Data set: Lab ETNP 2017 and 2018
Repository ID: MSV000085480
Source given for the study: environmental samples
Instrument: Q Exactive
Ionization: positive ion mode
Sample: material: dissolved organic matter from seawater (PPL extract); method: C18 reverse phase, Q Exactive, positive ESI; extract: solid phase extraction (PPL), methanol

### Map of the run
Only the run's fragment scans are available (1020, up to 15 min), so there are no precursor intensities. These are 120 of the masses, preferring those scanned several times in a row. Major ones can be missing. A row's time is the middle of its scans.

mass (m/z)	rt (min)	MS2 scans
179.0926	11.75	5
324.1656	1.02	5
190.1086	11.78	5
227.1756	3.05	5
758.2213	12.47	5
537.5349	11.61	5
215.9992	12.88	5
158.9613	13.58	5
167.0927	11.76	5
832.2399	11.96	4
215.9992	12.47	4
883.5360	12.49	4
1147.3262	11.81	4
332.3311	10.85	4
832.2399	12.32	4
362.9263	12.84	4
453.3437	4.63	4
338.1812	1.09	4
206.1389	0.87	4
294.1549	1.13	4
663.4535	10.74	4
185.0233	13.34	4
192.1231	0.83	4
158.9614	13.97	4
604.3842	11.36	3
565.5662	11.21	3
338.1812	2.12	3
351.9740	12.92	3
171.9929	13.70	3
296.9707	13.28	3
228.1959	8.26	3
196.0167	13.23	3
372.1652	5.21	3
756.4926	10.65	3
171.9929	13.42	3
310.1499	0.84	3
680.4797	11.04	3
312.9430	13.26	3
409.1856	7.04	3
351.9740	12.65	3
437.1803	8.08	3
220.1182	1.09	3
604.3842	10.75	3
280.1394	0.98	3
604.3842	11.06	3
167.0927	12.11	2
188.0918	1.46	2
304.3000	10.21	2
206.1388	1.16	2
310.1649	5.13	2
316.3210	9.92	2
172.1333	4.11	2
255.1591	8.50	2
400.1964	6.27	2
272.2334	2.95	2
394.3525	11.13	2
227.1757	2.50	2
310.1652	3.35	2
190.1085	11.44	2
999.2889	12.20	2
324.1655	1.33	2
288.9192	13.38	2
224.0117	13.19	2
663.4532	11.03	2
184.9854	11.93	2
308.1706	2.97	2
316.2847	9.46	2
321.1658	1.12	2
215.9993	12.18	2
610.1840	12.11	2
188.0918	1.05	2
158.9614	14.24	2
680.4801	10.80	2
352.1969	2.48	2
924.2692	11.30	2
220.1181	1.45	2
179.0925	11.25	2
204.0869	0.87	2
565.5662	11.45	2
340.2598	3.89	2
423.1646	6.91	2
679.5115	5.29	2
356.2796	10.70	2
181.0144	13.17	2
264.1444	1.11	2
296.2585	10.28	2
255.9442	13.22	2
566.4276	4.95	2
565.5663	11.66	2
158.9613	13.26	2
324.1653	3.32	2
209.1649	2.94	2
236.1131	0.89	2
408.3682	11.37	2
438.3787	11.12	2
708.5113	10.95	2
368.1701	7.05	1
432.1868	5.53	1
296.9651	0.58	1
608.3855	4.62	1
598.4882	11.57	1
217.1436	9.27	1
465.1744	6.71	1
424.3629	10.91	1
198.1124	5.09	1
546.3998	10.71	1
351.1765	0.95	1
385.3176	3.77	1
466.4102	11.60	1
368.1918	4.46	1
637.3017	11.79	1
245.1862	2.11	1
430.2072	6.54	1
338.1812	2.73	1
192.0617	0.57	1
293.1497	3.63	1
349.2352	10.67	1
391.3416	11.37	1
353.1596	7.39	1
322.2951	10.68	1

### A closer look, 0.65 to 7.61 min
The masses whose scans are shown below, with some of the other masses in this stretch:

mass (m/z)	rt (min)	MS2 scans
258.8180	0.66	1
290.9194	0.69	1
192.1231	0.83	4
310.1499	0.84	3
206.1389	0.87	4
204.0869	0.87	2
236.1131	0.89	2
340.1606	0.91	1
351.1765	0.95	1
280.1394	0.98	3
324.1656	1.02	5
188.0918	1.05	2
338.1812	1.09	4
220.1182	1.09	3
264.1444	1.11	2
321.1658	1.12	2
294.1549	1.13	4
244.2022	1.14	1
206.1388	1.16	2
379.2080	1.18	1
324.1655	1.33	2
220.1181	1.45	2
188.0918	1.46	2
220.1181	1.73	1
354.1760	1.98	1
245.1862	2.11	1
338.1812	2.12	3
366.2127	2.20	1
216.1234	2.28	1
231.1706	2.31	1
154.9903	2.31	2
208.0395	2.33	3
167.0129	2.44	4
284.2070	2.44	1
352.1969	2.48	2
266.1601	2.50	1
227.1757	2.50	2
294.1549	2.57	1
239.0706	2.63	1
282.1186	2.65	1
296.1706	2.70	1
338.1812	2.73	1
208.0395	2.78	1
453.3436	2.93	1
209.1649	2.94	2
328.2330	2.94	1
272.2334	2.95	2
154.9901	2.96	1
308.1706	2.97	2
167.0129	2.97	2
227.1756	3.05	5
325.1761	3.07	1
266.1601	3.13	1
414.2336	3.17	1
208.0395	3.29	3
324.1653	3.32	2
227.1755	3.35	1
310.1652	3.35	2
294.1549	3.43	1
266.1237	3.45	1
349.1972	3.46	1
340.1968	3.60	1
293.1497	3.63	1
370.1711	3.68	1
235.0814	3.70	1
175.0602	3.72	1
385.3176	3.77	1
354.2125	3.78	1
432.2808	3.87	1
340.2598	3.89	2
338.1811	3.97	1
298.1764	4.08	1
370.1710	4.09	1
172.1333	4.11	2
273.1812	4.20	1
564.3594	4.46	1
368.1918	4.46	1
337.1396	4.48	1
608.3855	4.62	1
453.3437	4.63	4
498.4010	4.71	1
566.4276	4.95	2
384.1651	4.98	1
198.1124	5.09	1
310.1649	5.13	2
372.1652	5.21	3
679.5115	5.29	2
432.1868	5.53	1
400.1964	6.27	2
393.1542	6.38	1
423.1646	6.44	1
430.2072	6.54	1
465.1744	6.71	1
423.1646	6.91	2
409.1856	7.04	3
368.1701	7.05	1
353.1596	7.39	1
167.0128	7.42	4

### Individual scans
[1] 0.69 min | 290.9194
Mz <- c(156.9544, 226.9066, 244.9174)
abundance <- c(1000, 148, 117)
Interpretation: Likely inorganic or metal-containing ion. Confidence 0.65.

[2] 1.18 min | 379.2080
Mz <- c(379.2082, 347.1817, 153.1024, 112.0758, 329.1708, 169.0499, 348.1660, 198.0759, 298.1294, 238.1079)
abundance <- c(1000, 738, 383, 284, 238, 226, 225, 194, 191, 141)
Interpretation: Best ion formula, uncertain: C16H31N2O8+. Another ion of the same compound would help confirm this. Confidence 0.84.

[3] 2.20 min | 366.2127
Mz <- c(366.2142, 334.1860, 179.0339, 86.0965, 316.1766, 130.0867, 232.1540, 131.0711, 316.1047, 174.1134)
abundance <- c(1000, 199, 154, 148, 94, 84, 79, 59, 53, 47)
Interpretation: Likely formula C16H31NO8 ([M+H]+, ion C16H32NO8+). This scan alone may not settle the call. Confidence 0.76.

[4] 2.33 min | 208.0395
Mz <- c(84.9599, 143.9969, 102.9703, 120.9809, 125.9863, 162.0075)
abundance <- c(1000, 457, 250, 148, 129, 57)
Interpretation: Probably not a sample metabolite as such: calcium adduct ion, CaC7H10N3O2+. Confidence 0.80.

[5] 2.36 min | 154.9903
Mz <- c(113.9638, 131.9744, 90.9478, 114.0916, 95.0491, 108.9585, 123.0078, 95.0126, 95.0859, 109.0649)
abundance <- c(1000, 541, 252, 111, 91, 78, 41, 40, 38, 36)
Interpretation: Probably not a sample metabolite as such: iron adduct ion, FeC4H7N2O+. Confidence 0.92.

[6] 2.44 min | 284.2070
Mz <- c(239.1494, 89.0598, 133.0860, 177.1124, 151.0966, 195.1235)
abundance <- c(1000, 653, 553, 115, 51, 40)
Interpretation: Peaks explained: 239.1494 C10H23O6+, 133.0860 C6H13O3+, 89.0598 C4H9O2+. [M+NH4]+ of C12H26O6; best candidate, uncertain: 3,6,9,12,15-Pentaoxaheptadecan-1-ol, CCOCCOCCOCCOCCOCCO. Confidence 0.55.
Chance of each structure for C12H26O6 [M+NH4]+: 3,6,9,12,15-Pentaoxaheptadecan-1-ol, CCOCCOCCOCCOCCOCCO 0.55; none of these 0.45

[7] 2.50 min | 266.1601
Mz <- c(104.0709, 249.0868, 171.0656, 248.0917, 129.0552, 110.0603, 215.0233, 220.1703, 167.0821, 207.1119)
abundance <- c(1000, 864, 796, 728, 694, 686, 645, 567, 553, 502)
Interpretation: Best ion formula, uncertain: C11H24NO6+. Another ion of the same compound would help confirm this.

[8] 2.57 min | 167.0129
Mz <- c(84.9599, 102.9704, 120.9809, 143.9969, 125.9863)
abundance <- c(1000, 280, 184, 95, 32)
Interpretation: Likely inorganic or metal-containing ion. Confidence 0.80.

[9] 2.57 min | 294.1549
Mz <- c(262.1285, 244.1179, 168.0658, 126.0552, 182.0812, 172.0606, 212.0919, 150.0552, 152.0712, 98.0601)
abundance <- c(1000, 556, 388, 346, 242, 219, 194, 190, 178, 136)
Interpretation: Assigned product ions: 262.1285 C11H20NO6+, 244.1179 C11H18NO5+, 182.0812 C9H12NO3+, 126.0552 C6H8NO2+. Likely formula C12H23NO7 ([M+H]+, ion C12H24NO7+). Confidence 0.87.

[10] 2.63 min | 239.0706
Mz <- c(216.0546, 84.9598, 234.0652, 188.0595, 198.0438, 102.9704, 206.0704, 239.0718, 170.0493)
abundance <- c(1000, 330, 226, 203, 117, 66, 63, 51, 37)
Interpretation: Probably not a sample metabolite as such: calcium adduct ion, CaC9H15N2O3+. Confidence 0.63.

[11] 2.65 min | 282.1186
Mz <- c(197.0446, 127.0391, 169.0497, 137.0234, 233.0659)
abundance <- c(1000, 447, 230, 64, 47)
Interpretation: Likely formula C10H16O8 ([M+NH4]+, ion C10H20NO8+). Confidence 0.89.

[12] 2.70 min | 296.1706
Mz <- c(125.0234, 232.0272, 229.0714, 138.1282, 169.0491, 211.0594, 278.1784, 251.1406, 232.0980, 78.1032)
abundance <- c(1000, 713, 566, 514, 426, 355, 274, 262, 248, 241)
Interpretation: Best ion formula, uncertain: C12H26NO7+. Another ion of the same compound would help confirm this.

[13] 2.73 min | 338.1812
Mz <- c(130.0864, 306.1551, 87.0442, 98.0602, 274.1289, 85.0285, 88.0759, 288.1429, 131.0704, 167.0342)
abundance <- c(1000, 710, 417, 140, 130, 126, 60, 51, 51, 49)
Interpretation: Candidate ion formulas, none certain: C14H28NO8+ 0.87. Losses from the precursor: CH4O to 306.1551. Fragments with one fitting formula: 130.0864 C6H12NO2+, 98.0602 C5H8NO+, 88.0759 C4H10NO+, 87.0442 C4H7O2+, 85.0285 C4H5O2+.

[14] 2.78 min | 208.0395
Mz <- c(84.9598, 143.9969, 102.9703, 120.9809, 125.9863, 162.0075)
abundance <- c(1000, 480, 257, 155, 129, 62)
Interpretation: Probably not a sample metabolite as such: calcium adduct ion, CaC7H10N3O2+. Confidence 0.80.

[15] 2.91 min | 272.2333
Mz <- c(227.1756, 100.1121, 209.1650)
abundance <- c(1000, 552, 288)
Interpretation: Candidate ion formulas, none certain: C14H30N3O2+ 0.81. The first would be C14H29N3O2 as [M+H]+. Losses from the precursor: C2H7N to 227.1756. Fragments with one fitting formula: 100.1121 C6H14N+.

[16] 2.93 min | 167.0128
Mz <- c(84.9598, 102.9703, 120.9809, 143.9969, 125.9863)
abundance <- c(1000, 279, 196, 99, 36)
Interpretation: Likely inorganic or metal-containing ion. Confidence 0.80.

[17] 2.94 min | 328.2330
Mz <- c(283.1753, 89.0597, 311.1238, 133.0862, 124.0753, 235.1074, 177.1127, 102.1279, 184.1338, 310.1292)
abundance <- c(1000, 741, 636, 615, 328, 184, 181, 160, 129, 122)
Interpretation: Best ion formula, uncertain: C14H34NO7+. This scan alone may not settle the call. Confidence 0.87.

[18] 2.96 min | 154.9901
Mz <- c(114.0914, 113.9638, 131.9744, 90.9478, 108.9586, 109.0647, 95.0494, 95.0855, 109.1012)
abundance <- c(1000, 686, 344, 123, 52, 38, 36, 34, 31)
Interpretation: Probably not a sample metabolite as such: iron adduct ion, FeC4H7N2O+. Confidence 0.96.

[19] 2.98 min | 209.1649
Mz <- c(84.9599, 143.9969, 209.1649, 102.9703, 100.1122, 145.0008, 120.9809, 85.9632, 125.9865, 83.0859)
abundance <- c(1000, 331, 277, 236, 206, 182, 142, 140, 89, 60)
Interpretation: Best ion formula, uncertain: C12H21N2O+. This scan alone may not settle the call. Some main peaks are unassigned, so the spectrum may be mixed.

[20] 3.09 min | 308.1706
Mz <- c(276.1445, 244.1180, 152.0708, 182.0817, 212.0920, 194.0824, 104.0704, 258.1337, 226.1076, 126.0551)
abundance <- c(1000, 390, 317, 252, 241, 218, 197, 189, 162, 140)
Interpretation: Candidate ion formulas, none certain: C13H26NO7+ 0.63. Losses from the precursor: CH4O to 276.1445. Fragments with one fitting formula: 104.0704 C4H10NO2+.

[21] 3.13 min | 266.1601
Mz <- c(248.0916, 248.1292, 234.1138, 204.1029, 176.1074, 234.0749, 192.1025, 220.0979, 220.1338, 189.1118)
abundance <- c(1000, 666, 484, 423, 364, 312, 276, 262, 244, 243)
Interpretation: The ion is C11H24NO6+. Another ion of the same compound would help confirm this.

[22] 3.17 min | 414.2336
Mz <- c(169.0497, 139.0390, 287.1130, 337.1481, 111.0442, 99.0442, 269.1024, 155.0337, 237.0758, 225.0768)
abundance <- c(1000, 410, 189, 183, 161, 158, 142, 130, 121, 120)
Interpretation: Fragments with one fitting formula: 169.0497 C8H9O4+, 139.0390 C7H7O3+, 111.0442 C6H7O2+, 99.0442 C5H7O2+.

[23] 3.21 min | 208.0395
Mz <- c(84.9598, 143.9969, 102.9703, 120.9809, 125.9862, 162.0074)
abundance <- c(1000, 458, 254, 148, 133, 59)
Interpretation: Probably not a sample metabolite as such: calcium adduct ion, CaC7H10N3O2+. Confidence 0.80.

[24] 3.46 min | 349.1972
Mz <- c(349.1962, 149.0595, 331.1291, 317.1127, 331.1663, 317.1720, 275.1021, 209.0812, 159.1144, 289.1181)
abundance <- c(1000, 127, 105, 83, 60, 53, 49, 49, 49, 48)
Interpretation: Losses from the precursor: CH4O to 317.1720.

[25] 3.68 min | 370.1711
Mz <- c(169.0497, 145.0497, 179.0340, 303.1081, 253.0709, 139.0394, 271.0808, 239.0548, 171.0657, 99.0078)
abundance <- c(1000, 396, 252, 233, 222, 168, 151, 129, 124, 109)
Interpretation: Likely formula C14H24O10 ([M+NH4]+, ion C14H28NO10+). Confidence 0.89.

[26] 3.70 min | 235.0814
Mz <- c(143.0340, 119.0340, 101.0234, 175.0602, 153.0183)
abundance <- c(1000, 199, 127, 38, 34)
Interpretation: Likely formula C9H14O7 ([M+H]+, ion C9H15O7+). Confidence 0.99. Class: Carboxylic acids and derivatives.

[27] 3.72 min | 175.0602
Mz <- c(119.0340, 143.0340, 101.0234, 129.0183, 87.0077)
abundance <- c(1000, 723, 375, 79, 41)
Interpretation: The ion is C7H11O5+. Confidence 1.00.

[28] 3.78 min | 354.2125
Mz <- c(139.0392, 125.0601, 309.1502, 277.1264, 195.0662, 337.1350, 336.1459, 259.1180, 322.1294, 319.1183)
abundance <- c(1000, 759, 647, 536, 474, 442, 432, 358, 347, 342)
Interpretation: Fragments with one fitting formula: 139.0392 C7H7O3+, 125.0601 C7H9O2+.

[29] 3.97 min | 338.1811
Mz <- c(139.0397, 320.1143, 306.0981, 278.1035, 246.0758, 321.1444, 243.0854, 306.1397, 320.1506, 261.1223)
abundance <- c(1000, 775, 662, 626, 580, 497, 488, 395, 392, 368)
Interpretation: Fragments with one fitting formula: 139.0397 C7H7O3+.

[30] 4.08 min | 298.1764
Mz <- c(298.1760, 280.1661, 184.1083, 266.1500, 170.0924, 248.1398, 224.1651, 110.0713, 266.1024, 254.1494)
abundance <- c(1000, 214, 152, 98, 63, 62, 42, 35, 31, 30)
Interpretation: Peaks explained: 280.1661 C14H22N3O3+, 266.1500 C13H20N3O3+, 184.1083 C8H14N3O2+. Best ion formula, uncertain: C14H24N3O4+. Confidence 0.64.

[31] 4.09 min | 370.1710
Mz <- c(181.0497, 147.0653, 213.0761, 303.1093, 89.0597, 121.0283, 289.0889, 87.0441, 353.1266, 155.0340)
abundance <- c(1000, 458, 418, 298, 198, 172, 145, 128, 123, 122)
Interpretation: Likely formula C14H24O10 ([M+NH4]+, ion C14H28NO10+). Confidence 0.90.

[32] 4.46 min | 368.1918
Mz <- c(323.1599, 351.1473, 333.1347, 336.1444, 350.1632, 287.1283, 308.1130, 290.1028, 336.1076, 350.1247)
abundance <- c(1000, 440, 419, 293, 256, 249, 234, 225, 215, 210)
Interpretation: Unassigned.

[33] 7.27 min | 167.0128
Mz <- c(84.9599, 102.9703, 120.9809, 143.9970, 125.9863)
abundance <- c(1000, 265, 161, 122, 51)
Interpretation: Likely inorganic or metal-containing ion. Confidence 0.80.

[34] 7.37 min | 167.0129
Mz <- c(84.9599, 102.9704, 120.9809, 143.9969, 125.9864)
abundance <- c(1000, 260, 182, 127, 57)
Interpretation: Likely inorganic or metal-containing ion. Confidence 0.80.

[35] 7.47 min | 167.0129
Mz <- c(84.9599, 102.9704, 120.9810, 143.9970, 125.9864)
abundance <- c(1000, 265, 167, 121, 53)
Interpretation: Likely inorganic or metal-containing ion. Confidence 0.80.

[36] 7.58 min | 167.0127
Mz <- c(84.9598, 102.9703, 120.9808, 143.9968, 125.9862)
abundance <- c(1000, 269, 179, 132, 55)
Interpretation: Likely inorganic or metal-containing ion. Confidence 0.80.

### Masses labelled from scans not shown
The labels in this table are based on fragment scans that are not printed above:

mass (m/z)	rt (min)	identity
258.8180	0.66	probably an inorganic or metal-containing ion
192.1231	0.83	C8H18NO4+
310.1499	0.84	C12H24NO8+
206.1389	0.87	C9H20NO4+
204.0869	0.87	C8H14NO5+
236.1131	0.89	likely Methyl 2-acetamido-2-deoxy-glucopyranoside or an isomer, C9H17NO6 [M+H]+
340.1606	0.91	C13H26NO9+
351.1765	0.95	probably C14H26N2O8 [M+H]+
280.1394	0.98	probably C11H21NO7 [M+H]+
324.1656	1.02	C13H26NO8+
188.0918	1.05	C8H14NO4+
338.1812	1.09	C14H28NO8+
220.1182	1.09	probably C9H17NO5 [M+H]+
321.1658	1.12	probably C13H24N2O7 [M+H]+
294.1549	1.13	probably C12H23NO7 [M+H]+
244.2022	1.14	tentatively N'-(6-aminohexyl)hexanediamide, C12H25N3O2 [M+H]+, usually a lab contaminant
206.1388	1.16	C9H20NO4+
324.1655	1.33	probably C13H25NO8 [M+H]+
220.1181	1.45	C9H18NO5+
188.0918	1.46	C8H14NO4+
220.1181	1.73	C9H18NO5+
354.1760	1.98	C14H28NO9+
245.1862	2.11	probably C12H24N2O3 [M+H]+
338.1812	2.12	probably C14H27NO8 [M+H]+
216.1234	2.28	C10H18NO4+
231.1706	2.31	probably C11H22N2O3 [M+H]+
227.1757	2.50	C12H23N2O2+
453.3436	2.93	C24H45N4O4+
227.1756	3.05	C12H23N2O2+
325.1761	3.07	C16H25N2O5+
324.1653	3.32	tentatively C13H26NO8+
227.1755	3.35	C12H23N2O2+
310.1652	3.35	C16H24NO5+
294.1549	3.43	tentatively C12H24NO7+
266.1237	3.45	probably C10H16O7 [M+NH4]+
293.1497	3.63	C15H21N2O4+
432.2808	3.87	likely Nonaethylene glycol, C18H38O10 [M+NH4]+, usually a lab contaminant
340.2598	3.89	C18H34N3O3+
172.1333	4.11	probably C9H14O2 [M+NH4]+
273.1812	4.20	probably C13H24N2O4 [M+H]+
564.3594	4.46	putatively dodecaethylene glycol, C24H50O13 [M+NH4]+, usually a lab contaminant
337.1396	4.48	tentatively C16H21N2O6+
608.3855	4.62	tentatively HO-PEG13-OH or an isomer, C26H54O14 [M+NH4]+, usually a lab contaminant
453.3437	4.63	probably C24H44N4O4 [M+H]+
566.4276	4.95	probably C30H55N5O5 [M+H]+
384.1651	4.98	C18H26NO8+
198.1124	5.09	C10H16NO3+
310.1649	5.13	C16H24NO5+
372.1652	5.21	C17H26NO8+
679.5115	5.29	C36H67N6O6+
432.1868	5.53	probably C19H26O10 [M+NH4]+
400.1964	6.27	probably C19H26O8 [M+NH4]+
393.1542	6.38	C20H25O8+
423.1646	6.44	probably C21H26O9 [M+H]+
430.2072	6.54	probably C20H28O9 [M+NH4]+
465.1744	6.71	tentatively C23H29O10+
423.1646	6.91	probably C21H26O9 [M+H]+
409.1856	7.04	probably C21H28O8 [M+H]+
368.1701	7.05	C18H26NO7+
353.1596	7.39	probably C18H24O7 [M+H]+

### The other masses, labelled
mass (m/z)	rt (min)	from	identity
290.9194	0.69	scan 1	probably an inorganic or metal-containing ion
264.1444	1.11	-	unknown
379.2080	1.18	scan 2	tentatively C16H31N2O8+
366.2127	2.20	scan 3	probably C16H31NO8 [M+H]+
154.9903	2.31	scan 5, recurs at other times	probably an iron adduct ion (perhaps background, or a peak's tail)
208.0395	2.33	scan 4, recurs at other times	probably a calcium adduct ion (perhaps background, or a peak's tail)
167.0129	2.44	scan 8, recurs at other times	probably an inorganic or metal-containing ion (perhaps background, or a peak's tail)
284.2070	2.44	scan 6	tentatively 3,6,9,12,15-Pentaoxaheptadecan-1-ol, C12H26O6 [M+NH4]+, usually a lab contaminant
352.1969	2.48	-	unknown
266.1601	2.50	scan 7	tentatively C11H24NO6+
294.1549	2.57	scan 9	probably C12H23NO7 [M+H]+
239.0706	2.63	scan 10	probably a calcium adduct ion
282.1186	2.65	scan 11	probably C10H16O8 [M+NH4]+
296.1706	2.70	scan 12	tentatively C12H26NO7+
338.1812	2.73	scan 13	unknown
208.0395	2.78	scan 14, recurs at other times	probably a calcium adduct ion (perhaps background, or a peak's tail)
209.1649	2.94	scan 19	tentatively C12H21N2O+ (the spectrum may be mixed)
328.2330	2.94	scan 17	tentatively C14H34NO7+
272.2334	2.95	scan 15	unknown
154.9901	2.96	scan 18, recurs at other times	probably an iron adduct ion (perhaps background, or a peak's tail)
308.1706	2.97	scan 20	unknown
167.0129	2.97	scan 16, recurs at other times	probably an inorganic or metal-containing ion (perhaps background, or a peak's tail)
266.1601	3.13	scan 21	probably C11H24NO6+
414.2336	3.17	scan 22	unknown
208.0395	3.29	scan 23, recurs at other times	probably a calcium adduct ion (perhaps background, or a peak's tail)
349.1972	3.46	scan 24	unknown
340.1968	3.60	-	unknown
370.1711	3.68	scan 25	probably C14H24O10 [M+NH4]+
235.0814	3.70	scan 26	probably C9H14O7 [M+H]+
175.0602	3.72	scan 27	C7H11O5+
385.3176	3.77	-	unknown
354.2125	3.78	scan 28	unknown
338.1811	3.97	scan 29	unknown
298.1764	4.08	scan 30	tentatively C14H24N3O4+
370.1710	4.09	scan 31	probably C14H24O10 [M+NH4]+
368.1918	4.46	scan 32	unknown
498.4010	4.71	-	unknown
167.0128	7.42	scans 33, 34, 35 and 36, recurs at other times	probably an inorganic or metal-containing ion (perhaps background, or a peak's tail)